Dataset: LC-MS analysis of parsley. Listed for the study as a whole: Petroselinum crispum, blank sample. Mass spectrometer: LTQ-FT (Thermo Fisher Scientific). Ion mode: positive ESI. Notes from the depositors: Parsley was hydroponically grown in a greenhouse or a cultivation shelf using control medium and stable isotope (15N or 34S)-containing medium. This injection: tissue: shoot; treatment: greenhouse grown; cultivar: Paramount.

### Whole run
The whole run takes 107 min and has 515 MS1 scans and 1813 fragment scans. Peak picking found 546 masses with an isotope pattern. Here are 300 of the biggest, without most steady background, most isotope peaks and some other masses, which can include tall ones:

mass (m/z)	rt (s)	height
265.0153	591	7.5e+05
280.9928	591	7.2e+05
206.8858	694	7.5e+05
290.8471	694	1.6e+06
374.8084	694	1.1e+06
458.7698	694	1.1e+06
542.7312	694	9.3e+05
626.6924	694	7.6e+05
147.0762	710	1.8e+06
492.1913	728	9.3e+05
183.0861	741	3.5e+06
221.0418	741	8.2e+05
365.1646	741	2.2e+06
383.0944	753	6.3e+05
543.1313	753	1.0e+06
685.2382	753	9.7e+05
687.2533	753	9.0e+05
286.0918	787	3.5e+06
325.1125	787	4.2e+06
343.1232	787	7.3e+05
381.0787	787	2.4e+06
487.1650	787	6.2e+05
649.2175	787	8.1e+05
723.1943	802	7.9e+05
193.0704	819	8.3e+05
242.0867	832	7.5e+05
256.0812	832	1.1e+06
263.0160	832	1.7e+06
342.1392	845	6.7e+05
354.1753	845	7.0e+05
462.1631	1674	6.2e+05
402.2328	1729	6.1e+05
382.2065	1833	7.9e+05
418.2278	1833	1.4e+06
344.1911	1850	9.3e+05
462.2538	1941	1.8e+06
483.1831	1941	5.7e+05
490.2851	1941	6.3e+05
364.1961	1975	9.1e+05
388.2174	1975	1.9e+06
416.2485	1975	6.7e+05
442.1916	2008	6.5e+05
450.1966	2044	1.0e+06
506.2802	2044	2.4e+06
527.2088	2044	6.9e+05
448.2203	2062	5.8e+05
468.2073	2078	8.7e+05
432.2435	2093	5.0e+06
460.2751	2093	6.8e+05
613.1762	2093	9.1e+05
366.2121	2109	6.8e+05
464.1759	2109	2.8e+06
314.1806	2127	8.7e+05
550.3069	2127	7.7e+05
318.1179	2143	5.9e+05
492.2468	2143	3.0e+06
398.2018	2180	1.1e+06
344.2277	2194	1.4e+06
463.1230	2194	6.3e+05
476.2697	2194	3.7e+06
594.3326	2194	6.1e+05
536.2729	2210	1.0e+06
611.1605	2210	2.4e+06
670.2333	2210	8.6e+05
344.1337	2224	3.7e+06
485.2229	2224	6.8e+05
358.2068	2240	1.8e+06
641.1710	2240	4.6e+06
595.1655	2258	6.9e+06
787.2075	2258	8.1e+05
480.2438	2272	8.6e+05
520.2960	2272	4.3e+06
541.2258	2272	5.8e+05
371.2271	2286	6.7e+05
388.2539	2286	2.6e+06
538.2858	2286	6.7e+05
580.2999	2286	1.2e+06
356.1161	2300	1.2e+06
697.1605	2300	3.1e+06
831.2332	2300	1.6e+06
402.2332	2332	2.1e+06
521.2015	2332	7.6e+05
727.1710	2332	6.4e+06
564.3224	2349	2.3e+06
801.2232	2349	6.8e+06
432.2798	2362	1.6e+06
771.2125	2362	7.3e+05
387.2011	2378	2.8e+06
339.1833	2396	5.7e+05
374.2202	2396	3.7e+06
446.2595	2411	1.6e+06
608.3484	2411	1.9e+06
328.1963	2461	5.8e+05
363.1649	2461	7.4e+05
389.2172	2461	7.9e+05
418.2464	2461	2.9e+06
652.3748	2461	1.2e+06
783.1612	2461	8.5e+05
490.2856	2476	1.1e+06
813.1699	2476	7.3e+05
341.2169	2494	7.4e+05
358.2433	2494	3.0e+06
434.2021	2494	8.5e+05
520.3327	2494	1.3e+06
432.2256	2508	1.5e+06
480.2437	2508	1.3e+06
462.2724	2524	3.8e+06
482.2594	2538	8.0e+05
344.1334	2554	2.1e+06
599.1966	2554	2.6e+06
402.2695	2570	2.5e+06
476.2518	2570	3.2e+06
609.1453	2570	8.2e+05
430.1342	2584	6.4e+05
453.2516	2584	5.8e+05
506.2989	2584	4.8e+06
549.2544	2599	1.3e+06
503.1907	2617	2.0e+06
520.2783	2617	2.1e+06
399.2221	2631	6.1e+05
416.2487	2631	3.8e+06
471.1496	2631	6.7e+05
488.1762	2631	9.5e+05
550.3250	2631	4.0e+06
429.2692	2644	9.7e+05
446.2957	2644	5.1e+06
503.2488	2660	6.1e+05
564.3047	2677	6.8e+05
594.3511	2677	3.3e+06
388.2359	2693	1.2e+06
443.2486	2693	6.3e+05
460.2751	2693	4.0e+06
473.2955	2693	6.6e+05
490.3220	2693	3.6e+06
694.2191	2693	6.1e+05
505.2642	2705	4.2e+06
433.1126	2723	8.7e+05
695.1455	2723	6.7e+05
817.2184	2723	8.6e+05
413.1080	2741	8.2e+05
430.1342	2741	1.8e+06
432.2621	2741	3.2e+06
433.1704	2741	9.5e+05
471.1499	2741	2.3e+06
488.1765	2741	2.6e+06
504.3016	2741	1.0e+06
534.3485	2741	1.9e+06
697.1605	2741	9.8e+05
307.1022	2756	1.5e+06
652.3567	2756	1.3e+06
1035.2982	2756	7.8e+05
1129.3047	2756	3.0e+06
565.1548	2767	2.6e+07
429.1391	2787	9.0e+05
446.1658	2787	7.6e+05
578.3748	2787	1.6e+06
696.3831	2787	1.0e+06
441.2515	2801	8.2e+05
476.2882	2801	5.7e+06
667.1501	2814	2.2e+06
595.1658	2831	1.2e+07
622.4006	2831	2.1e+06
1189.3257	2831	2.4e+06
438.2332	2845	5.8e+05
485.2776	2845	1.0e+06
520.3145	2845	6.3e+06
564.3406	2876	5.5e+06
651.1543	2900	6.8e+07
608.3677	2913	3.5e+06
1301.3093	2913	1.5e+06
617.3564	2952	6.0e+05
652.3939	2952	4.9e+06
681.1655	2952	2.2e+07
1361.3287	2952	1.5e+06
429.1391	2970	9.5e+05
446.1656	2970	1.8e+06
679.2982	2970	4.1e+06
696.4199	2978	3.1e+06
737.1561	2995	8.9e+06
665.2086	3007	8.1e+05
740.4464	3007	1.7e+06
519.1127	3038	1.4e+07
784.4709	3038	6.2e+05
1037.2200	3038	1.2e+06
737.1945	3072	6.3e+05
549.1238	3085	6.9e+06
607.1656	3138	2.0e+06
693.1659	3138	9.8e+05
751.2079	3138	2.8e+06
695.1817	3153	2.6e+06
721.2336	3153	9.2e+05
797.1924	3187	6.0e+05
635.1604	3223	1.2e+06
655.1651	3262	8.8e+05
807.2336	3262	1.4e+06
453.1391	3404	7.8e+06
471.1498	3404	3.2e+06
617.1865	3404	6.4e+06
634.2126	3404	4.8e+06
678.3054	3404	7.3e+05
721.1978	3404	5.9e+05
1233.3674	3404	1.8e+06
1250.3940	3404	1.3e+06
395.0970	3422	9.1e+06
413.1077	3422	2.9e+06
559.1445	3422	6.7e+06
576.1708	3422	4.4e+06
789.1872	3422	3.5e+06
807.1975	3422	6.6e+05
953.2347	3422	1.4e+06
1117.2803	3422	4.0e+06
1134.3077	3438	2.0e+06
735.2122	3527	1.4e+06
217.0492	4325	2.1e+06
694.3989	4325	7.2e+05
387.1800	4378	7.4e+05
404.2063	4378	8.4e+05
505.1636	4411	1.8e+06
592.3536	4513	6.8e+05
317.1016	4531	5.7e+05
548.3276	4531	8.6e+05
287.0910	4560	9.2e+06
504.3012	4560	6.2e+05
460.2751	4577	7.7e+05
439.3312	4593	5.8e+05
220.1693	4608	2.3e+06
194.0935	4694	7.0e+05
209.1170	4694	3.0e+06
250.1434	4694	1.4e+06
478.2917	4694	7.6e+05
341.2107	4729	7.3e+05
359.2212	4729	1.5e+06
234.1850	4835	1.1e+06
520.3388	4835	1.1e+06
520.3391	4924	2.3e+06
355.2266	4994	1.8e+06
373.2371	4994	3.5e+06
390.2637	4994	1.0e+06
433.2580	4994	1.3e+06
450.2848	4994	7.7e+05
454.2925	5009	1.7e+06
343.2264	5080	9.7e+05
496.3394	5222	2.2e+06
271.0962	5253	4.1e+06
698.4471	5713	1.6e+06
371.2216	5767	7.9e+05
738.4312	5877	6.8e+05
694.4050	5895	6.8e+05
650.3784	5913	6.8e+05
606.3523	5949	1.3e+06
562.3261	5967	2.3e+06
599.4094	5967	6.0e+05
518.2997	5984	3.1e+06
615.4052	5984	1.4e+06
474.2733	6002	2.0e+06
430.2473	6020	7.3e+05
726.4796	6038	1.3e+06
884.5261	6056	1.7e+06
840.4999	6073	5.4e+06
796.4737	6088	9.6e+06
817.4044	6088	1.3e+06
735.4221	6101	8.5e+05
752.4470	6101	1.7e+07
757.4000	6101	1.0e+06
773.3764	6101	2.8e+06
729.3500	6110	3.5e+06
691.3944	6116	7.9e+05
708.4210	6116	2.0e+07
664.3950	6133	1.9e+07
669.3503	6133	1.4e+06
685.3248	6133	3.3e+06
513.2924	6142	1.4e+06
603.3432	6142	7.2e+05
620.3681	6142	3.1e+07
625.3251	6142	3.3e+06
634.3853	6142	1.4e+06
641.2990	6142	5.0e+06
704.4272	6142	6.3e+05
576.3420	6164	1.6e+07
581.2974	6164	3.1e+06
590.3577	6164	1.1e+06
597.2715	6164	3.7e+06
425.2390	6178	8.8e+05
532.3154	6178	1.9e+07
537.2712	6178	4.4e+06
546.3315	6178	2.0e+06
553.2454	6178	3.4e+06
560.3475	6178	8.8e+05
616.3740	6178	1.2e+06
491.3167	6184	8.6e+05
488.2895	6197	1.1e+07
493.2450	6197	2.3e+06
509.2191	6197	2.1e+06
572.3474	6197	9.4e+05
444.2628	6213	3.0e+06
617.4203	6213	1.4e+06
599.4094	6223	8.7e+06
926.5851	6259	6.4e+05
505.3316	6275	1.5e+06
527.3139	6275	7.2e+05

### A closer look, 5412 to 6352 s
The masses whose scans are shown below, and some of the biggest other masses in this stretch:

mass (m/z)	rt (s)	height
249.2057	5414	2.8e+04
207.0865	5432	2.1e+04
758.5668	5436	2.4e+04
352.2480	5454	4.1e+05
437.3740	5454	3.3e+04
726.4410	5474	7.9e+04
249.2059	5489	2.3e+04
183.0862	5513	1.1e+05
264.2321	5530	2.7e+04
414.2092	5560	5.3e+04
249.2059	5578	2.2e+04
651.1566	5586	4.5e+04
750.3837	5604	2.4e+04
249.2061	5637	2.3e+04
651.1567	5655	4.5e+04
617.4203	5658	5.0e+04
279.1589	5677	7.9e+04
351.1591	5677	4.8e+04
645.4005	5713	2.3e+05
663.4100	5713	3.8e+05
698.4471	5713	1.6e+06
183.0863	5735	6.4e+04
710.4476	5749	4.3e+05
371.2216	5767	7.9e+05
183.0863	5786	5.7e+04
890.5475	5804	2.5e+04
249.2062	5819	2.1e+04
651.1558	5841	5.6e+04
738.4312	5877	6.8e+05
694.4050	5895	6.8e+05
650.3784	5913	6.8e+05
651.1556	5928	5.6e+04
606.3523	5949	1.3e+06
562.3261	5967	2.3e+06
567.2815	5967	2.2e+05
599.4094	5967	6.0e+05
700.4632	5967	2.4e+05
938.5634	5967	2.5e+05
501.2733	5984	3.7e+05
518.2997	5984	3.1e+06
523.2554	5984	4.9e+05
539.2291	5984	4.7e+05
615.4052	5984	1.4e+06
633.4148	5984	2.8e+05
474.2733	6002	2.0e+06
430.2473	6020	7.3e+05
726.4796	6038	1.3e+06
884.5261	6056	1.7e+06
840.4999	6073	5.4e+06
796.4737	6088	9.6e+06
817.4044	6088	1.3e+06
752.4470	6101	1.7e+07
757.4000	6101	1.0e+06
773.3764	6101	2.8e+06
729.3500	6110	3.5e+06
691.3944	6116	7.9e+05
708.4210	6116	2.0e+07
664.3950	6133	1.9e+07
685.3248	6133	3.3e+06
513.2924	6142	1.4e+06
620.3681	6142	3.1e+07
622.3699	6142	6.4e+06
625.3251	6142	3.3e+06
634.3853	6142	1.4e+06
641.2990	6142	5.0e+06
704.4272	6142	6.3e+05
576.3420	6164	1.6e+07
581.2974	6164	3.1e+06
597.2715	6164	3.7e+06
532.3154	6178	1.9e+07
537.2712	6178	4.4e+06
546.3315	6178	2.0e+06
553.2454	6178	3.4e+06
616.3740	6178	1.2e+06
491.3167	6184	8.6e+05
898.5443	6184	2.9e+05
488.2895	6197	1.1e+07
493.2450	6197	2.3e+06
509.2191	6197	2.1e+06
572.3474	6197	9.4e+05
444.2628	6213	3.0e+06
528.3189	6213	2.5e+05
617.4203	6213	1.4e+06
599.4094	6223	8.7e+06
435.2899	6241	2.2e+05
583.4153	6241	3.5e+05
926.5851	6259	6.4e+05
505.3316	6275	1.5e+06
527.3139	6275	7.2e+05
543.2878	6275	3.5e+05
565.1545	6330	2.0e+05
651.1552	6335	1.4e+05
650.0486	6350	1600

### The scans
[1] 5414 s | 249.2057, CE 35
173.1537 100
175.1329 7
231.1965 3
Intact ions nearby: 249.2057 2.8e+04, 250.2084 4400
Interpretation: C13H29O4+; most likely C13H28O4 as [M+H]+. No structure assigned. (p = 0.97). Likely class: Organooxygen compounds.
Fragment ions:
m/z 173.1537 C10H21O2+ (loss of C3H8O2)
m/z 175.1329 C9H19O3+ (loss of C4H10O)

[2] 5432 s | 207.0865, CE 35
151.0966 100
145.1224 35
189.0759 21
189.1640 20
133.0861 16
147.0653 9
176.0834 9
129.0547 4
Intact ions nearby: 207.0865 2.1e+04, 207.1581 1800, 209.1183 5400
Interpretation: C8H15O6+; most likely C8H14O6 as [M+H]+. No structure assigned. (p = 0.85).
Fragment ions:
m/z 133.0861 C6H13O3+ (loss of C2H2O3)
m/z 147.0653 C6H11O4+ (loss of C2H4O2)
m/z 151.0966 C6H15O4+ (loss of C2O2)
m/z 189.0759 C8H13O5+ (loss of H2O)

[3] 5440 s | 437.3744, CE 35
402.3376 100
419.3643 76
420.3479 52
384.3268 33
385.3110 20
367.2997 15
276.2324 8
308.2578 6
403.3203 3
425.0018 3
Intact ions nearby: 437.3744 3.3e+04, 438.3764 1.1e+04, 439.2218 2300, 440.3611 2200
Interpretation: The ion is C26H49N2O3+. (p = 0.93).
Fragment ions:
m/z 276.2324 C18H30NO+ (loss of C8H19NO2)
m/z 308.2578 C19H34NO2+ (loss of C7H15NO)
m/z 384.3268 C26H42NO+ (loss of 2 H2O + NH3)
m/z 402.3376 C26H44NO2+ (loss of H2O + NH3)
m/z 419.3643 C26H47N2O2+ (loss of H2O)
m/z 420.3479 C26H46NO3+ (loss of NH3)

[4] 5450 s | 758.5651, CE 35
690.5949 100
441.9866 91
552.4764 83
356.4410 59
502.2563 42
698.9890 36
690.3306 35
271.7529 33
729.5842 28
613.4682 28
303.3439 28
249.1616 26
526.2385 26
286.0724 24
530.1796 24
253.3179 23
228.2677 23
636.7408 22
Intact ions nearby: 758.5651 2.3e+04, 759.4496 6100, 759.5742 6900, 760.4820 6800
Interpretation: Tentative composition C42H81NO8P+. A better scan would help confirm this. Some main peaks are unassigned, so the spectrum may be mixed.

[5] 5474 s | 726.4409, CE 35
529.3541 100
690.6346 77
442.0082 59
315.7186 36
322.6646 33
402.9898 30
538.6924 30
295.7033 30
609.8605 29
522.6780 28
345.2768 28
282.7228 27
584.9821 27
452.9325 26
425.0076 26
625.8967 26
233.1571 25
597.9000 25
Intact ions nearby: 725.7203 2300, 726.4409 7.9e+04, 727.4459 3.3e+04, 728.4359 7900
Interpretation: Tentative composition C38H64NO12+. Some main peaks are unassigned, so the spectrum may be mixed.

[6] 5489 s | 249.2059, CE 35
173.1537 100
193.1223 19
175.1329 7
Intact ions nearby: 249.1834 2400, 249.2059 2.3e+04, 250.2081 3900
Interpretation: C13H29O4+; most likely C13H28O4 as [M+H]+. No structure assigned. (p = 0.96). Likely class: Organooxygen compounds.
Fragment ions:
m/z 173.1537 C10H21O2+ (loss of C3H8O2)
m/z 175.1329 C9H19O3+ (loss of C4H10O)

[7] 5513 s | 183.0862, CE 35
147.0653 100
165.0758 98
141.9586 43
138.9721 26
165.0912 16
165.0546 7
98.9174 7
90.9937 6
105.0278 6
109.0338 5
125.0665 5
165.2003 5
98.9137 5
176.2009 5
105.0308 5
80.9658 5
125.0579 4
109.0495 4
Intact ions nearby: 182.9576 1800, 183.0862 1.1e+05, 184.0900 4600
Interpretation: [M+H]+ of C6H14O6; probably Mannitol, OCC(O)C(O)C(O)C(O)CO or a near isomer. (p = 0.78).
Fragment ions:
m/z 109.0495 C3H9O4+ (loss of C3H6O2)
m/z 147.0653 C6H11O4+ (loss of 2 H2O)
m/z 165.0758 C6H13O5+ (loss of H2O)

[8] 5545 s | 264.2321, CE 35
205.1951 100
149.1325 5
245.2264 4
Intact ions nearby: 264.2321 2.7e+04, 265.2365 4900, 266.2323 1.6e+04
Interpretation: The ion is C17H30NO+. (p = 0.90).
Fragment ions:
m/z 149.1325 C11H17+ (loss of C6H13NO)
m/z 205.1951 C15H25+ (loss of C2H5NO)

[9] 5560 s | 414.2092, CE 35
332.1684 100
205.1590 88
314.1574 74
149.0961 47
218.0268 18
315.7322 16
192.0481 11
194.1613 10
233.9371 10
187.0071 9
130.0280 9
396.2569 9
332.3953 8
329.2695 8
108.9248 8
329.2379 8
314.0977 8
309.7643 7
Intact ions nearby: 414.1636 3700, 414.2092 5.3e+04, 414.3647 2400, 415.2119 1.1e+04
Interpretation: No annotation.

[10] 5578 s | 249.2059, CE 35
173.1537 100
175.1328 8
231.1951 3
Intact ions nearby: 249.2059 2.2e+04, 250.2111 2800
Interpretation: C13H29O4+; most likely C13H28O4 as [M+H]+. No structure assigned. (p = 0.97). Likely class: Organooxygen compounds.
Fragment ions:
m/z 173.1537 C10H21O2+ (loss of C3H8O2)
m/z 175.1328 C9H19O3+ (loss of C4H10O)

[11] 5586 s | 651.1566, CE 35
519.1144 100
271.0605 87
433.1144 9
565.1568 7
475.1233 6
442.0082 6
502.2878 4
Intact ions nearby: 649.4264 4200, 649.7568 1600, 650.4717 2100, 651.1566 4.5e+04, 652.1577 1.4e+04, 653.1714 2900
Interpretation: C29H31O17+; most likely C29H30O17 as [M+H]+. No structure assigned. (p = 0.72).
Fragment ions:
m/z 271.0605 C15H11O5+
m/z 433.1144 C21H21O10+
m/z 475.1233 C23H23O11+ (loss of C6H8O6)
m/z 519.1144 C24H23O13+ (loss of C5H8O4)
m/z 565.1568 C26H29O14+ (loss of C3H2O3)

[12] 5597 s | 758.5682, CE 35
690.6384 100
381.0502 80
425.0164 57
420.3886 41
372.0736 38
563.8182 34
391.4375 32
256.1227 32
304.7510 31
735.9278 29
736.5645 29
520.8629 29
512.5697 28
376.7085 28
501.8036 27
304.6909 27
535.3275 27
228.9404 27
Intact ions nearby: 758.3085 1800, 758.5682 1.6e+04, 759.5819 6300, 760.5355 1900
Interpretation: Tentative composition C42H81NO8P+. Some main peaks are unassigned, so the spectrum may be mixed.

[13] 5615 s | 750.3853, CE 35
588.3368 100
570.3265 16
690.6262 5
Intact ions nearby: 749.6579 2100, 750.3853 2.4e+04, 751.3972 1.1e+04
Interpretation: Formula candidates: C42H56NO11+, score 0.26.

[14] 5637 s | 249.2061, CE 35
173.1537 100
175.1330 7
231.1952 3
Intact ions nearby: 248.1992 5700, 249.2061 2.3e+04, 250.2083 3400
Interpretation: C13H29O4+; most likely C13H28O4 as [M+H]+. No structure assigned. (p = 0.97). Likely class: Organooxygen compounds.
Fragment ions:
m/z 173.1537 C10H21O2+ (loss of C3H8O2)
m/z 175.1330 C9H19O3+ (loss of C4H10O)

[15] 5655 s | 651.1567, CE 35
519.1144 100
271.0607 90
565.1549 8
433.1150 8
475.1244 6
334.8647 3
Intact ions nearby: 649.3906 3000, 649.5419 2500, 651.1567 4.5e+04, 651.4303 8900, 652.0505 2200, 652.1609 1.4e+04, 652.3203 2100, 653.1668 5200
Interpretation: C29H31O17+; most likely C29H30O17 as [M+H]+. No structure assigned. (p = 0.73).
Fragment ions:
m/z 271.0607 C15H11O5+
m/z 433.1150 C21H21O10+
m/z 475.1244 C23H23O11+ (loss of C6H8O6)
m/z 519.1144 C24H23O13+ (loss of C5H8O4)
m/z 565.1549 C26H29O14+ (loss of C3H2O3)

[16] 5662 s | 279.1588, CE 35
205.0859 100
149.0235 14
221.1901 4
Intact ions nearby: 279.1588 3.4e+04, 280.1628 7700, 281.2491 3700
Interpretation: Formula candidates: C16H23O4+, score 0.81. Top candidate: [M+H]+ of C16H22O4. Under C16H23O4+: peaks explained: 205.0859 C12H13O3+, 149.0235 C8H5O3+.

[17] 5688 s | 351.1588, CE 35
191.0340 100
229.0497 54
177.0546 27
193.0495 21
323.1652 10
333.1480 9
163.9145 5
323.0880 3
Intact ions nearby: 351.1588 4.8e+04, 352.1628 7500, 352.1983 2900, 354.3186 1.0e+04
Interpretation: Tentative composition C22H23O4+. (p = 0.69).
Fragment ions:
m/z 177.0546 C10H9O3+ (loss of C12H14O)
m/z 191.0340 C10H7O4+ (loss of C12H16)
m/z 193.0495 C10H9O4+ (loss of C12H14)
m/z 229.0497 C13H9O4+ (loss of C9H14)
m/z 323.1652 C21H23O3+ (loss of CO)
m/z 333.1480 C22H21O3+ (loss of H2O)

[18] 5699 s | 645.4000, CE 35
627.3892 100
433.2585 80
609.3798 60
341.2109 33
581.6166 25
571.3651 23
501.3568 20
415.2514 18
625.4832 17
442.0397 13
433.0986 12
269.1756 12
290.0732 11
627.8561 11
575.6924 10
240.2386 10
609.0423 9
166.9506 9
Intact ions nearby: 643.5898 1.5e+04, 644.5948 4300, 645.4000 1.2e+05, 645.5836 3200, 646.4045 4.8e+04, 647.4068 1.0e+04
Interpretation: Tentative composition C37H57O9+. (p = 0.57).
Fragment ions:
m/z 269.1756 C15H25O4+
m/z 341.2109 C22H29O3+
m/z 433.2585 C25H37O6+
m/z 501.3568 C31H49O5+ (loss of C6H8O4)
m/z 571.3651 C34H51O7+ (loss of C3H6O2)
m/z 609.3798 C37H53O7+ (loss of 2 H2O)
m/z 627.3892 C37H55O8+ (loss of H2O)

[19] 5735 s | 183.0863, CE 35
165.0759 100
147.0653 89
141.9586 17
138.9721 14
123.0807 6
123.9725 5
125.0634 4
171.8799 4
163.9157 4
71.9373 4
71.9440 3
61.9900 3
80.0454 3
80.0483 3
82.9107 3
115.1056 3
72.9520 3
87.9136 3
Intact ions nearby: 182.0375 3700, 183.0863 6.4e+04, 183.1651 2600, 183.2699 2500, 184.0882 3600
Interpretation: Tentatively Mannitol, OCC(O)C(O)C(O)C(O)CO or a related isomer (C6H14O6, [M+H]+). (p = 0.56).
Fragment ions:
m/z 147.0653 C6H11O4+ (loss of 2 H2O)
m/z 165.0759 C6H13O5+ (loss of H2O)

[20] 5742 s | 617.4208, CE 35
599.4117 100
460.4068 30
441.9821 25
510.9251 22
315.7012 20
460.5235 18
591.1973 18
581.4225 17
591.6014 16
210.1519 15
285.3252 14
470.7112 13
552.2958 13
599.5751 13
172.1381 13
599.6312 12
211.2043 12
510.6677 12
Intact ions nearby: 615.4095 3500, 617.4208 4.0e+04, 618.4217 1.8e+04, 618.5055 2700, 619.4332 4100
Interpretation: Formula candidates: C40H57O5+, score 0.56. Precursor loses H2O to 599.4117.

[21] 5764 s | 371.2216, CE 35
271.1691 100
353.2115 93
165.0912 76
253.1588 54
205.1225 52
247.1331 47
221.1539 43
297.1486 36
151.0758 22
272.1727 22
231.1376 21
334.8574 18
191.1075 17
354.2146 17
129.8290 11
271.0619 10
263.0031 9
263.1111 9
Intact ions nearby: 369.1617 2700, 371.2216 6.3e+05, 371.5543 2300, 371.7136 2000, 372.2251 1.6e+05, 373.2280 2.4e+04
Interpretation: The ion is C23H31O4+. (p = 0.99).
Fragment ions:
m/z 151.0758 C9H11O2+
m/z 165.0912 C10H13O2+
m/z 191.1075 C12H15O2+ (loss of C11H16O2)
m/z 205.1225 C13H17O2+ (loss of C10H14O2)
m/z 221.1539 C14H21O2+ (loss of C9H10O2)
m/z 231.1376 C15H19O2+ (loss of C8H12O2)
m/z 247.1331 C15H19O3+ (loss of C8H12O)
m/z 253.1588 C18H21O+ (loss of C5H10O3)
m/z 271.1691 C18H23O2+ (loss of C5H8O2)
m/z 297.1486 C19H21O3+ (loss of C4H10O)
m/z 353.2115 C23H29O3+ (loss of H2O)

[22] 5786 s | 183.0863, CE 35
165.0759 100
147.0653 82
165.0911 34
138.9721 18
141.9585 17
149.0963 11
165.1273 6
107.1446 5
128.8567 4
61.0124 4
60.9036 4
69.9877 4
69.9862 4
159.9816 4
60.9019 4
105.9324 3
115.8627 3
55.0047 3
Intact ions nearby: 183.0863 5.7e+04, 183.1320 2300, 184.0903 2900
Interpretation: [M+H]+ of C6H14O6; probably Mannitol, OCC(O)C(O)C(O)C(O)CO or a near isomer. (p = 0.76).
Fragment ions:
m/z 147.0653 C6H11O4+ (loss of 2 H2O)
m/z 165.0759 C6H13O5+ (loss of H2O)

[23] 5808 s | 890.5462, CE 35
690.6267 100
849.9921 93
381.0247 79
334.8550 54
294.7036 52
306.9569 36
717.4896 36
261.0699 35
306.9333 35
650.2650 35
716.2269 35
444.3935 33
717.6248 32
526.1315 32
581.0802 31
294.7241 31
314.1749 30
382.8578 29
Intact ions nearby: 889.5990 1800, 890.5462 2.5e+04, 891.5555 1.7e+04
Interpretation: Tentative composition C45H80NO16+. Some main peaks are unassigned, so the spectrum may be mixed.

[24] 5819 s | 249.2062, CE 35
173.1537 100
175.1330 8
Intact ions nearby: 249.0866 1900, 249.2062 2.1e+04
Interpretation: C13H29O4+; most likely C13H28O4 as [M+H]+. No structure assigned. (p = 0.97). Likely class: Organooxygen compounds.
Fragment ions:
m/z 173.1537 C10H21O2+ (loss of C3H8O2)
m/z 175.1330 C9H19O3+ (loss of C4H10O)

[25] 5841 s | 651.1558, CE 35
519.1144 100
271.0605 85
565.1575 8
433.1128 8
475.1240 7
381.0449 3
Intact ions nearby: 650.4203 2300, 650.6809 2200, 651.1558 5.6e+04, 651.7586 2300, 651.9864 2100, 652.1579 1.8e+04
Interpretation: C29H31O17+; most likely C29H30O17 as [M+H]+. No structure assigned. (p = 0.72).
Fragment ions:
m/z 271.0605 C15H11O5+
m/z 433.1128 C21H21O10+
m/z 475.1240 C23H23O11+ (loss of C6H8O6)
m/z 519.1144 C24H23O13+ (loss of C5H8O4)
m/z 565.1575 C26H29O14+ (loss of C3H2O3)

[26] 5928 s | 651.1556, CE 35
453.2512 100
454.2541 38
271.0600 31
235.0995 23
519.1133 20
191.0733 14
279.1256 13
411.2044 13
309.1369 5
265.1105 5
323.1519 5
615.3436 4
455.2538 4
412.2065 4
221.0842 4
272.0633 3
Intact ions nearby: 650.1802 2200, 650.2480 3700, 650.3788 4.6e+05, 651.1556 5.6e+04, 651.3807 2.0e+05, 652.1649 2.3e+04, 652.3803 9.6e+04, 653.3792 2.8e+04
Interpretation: Tentative composition C29H31O17+. This spectrum alone may not be enough to confirm it. Some main peaks are unassigned, so the spectrum may be mixed. The spectrum may be mixed.

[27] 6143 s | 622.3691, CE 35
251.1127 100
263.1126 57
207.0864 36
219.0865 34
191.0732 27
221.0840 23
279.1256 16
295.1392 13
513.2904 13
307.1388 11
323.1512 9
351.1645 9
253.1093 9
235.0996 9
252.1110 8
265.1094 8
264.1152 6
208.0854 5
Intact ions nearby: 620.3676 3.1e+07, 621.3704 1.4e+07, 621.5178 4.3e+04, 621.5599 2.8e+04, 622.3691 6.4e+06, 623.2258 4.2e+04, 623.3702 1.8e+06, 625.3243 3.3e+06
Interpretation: Formula candidates: C28H58NNaO10P+, score 0.13.

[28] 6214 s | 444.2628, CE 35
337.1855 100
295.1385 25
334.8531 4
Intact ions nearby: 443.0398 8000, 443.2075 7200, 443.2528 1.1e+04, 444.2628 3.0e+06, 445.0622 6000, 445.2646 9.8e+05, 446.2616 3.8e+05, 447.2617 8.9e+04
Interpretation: Formula candidates: C19H42NO8S+, score 0.10.

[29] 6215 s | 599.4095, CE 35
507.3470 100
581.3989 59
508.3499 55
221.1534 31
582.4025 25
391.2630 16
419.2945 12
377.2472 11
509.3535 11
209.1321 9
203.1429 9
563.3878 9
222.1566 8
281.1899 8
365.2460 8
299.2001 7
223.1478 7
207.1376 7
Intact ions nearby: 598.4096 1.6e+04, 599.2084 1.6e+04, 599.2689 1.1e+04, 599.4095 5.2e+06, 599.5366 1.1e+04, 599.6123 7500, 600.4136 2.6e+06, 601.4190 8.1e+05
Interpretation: Tentative composition C40H55O4+. (p = 0.69).
Fragment ions:
m/z 203.1429 C14H19O+
m/z 207.1376 C13H19O2+
m/z 209.1321 C16H17+
m/z 221.1534 C14H21O2+
m/z 223.1478 C17H19+
m/z 281.1899 C20H25O+
m/z 299.2001 C20H27O2+
m/z 365.2460 C25H33O2+
m/z 377.2472 C26H33O2+
m/z 391.2630 C27H35O2+
m/z 419.2945 C29H39O2+ (loss of C11H16O2)
m/z 507.3470 C33H47O4+ (loss of C7H8)
m/z 563.3878 C40H51O2+ (loss of 2 H2O)
m/z 581.3989 C40H53O3+ (loss of H2O)

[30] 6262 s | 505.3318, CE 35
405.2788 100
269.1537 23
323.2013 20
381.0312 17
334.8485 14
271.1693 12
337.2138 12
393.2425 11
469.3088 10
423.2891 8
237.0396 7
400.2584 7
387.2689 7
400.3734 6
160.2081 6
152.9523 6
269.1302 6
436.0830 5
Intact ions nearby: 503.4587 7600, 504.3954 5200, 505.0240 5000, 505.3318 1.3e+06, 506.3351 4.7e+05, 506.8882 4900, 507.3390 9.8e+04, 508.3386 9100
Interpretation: Tentative composition C33H45O4+. (p = 0.54).
Fragment ions:
m/z 269.1537 C18H21O2+
m/z 271.1693 C18H23O2+
m/z 323.2013 C22H27O2+ (loss of C11H18O2)
m/z 387.2689 C28H35O+ (loss of C5H10O3)
m/z 393.2425 C26H33O3+ (loss of C7H12O)
m/z 405.2788 C28H37O2+ (loss of C5H8O2)
m/z 423.2891 C28H39O3+ (loss of C5H6O)
m/z 469.3088 C33H41O2+ (loss of 2 H2O)

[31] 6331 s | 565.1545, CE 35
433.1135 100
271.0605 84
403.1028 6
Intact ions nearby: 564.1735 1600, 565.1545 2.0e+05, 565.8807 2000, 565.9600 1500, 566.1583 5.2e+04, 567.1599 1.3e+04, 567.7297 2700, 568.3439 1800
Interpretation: The ion is C26H29O14+. (p = 1.00). Likely class: Isoflavonoids.
Fragment ions:
m/z 271.0605 C15H11O5+
m/z 403.1028 C20H19O9+ (loss of C6H10O5)
m/z 433.1135 C21H21O10+ (loss of C5H8O4)
Structure candidates for C26H28O14 [M+H]+, most likely first:
Genistein 7-O-glucoside-4'-O-apioside, O=c1c(-c2ccc(OC3OCC(O)(CO)C3O)cc2)coc2cc(OC3OC(CO)C(O)C(O)C3O)cc(O)c12 0.09
Ambocin, O=c1c(-c2ccc(O)cc2)coc2cc(OC3OC(COC4OCC(O)(CO)C4O)C(O)C(O)C3O)cc(O)c12 0.05
none of these 0.86

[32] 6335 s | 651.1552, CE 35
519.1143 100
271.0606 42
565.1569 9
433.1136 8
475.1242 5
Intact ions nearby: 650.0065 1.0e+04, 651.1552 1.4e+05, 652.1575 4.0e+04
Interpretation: C29H31O17+; most likely C29H30O17 as [M+H]+. No structure assigned. (p = 0.74).
Fragment ions:
m/z 271.0606 C15H11O5+
m/z 433.1136 C21H21O10+
m/z 475.1242 C23H23O11+ (loss of C6H8O6)
m/z 519.1143 C24H23O13+ (loss of C5H8O4)
m/z 565.1569 C26H29O14+ (loss of C3H2O3)

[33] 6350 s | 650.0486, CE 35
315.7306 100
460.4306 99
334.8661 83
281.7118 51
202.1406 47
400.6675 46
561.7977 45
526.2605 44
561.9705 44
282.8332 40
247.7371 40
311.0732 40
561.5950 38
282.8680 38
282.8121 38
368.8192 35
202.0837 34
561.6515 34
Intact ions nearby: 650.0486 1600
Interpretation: Likely inorganic or metal-containing ion. (p = 0.65)

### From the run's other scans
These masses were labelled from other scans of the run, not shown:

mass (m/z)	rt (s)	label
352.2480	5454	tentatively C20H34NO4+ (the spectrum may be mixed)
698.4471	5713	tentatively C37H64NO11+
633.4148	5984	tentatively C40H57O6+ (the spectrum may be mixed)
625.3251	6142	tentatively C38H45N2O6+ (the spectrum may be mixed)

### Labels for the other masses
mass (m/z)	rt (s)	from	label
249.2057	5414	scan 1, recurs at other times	probably C13H28O4 [M+H]+ (perhaps background, or a peak's tail)
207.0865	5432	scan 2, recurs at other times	probably C8H14O6 [M+H]+ (perhaps background, or a peak's tail)
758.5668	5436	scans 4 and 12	tentatively C42H81NO8P+ (the spectrum may be mixed)
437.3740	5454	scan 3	C26H49N2O3+
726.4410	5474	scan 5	tentatively C38H64NO12+ (the spectrum may be mixed)
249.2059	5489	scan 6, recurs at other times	probably C13H28O4 [M+H]+ (perhaps background, or a peak's tail)
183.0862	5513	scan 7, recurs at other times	likely Mannitol or an isomer, C6H14O6 [M+H]+ (perhaps background, or a peak's tail)
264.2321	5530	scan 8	C17H30NO+
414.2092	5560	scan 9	unlabelled
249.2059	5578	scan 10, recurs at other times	probably C13H28O4 [M+H]+ (perhaps background, or a peak's tail)
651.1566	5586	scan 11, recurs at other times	probably C29H30O17 [M+H]+ (perhaps background, or a peak's tail)
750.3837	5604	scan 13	unlabelled
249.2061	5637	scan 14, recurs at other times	probably C13H28O4 [M+H]+ (perhaps background, or a peak's tail)
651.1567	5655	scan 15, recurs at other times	probably C29H30O17 [M+H]+ (perhaps background, or a peak's tail)
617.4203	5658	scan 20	unlabelled
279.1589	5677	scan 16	unlabelled
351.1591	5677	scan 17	tentatively C22H23O4+
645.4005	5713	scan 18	tentatively C37H57O9+
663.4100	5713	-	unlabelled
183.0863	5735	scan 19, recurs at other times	tentatively Mannitol or an isomer, C6H14O6 [M+H]+ (perhaps background, or a peak's tail)
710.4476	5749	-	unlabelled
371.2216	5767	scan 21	C23H31O4+
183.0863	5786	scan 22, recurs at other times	likely Mannitol or an isomer, C6H14O6 [M+H]+ (perhaps background, or a peak's tail)
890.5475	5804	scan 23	tentatively C45H80NO16+ (the spectrum may be mixed)
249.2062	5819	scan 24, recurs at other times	probably C13H28O4 [M+H]+ (perhaps background, or a peak's tail)
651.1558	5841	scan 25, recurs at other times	probably C29H30O17 [M+H]+ (perhaps background, or a peak's tail)
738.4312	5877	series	probably an ethoxylated polymer, in a series with steps of C2H4O
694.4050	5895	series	probably an ethoxylated polymer, in a series with steps of C2H4O
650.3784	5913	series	probably an ethoxylated polymer, in a series with steps of C2H4O
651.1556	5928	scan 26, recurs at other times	tentatively C29H31O17+ (the spectrum may be mixed) (perhaps background, or a peak's tail)
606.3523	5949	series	probably an ethoxylated polymer, in a series with steps of C2H4O
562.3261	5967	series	probably an ethoxylated polymer, in a series with steps of C2H4O
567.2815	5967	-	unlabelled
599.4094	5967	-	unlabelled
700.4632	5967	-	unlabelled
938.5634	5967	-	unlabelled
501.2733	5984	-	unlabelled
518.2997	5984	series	probably an ethoxylated polymer, in a series with steps of C2H4O
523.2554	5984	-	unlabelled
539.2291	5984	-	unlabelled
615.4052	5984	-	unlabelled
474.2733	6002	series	probably an ethoxylated polymer, in a series with steps of C2H4O
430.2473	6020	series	probably an ethoxylated polymer, in a series with steps of C2H4O
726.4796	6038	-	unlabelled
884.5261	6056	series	probably an ethoxylated polymer, in a series with steps of C2H4O
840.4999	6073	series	probably an ethoxylated polymer, in a series with steps of C2H4O
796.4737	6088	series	probably an ethoxylated polymer, in a series with steps of C2H4O
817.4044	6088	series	probably an ethoxylated polymer, in a series with steps of C2H4O
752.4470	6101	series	probably an ethoxylated polymer, in a series with steps of C2H4O
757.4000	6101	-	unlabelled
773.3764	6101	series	probably an ethoxylated polymer, in a series with steps of C2H4O
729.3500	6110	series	probably an ethoxylated polymer, in a series with steps of C2H4O
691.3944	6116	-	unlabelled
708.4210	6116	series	probably an ethoxylated polymer, in a series with steps of C2H4O
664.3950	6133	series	probably an ethoxylated polymer, in a series with steps of C2H4O
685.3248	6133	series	probably an ethoxylated polymer, in a series with steps of C2H4O
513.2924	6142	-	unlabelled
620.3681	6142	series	probably an ethoxylated polymer, in a series with steps of C2H4O
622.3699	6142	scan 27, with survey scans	probably an isotope peak of 620.3681
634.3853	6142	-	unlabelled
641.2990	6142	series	probably an ethoxylated polymer, in a series with steps of C2H4O
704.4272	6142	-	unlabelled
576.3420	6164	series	probably an ethoxylated polymer, in a series with steps of C2H4O
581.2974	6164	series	probably an ethoxylated polymer, in a series with steps of C2H4O
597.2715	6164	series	probably an ethoxylated polymer, in a series with steps of C2H4O
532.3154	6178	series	probably an ethoxylated polymer, in a series with steps of C2H4O
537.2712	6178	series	probably an ethoxylated polymer, in a series with steps of C2H4O
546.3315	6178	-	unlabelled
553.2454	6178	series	probably an ethoxylated polymer, in a series with steps of C2H4O
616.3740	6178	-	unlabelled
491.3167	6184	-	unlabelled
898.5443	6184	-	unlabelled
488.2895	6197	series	probably an ethoxylated polymer, in a series with steps of C2H4O
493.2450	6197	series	probably an ethoxylated polymer, in a series with steps of C2H4O
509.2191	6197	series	probably an ethoxylated polymer, in a series with steps of C2H4O
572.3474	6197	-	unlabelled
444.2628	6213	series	probably an ethoxylated polymer, in a series with steps of C2H4O
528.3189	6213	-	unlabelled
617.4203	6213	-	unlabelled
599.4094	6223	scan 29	tentatively C40H55O4+
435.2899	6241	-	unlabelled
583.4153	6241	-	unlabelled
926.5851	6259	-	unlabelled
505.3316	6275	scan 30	tentatively C33H45O4+, which with 527.3139 and 543.2878 fits [M+H]+ of C33H44O4
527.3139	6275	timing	probably [M+Na]+ of the molecule that gives 505.3316 (tentatively C33H44O4)
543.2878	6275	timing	probably [M+K]+ of the molecule that gives 505.3316 (tentatively C33H44O4)
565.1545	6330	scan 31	C26H29O14+
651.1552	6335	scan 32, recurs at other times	probably C29H30O17 [M+H]+ (perhaps background, or a peak's tail)
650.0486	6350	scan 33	probably an inorganic or metal-containing ion

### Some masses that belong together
- At 6275 s, 3 masses probably come from one molecule, C33H44O4: 505.3316 [M+H]+, 527.3139 [M+Na]+ and 543.2878 [M+K]+.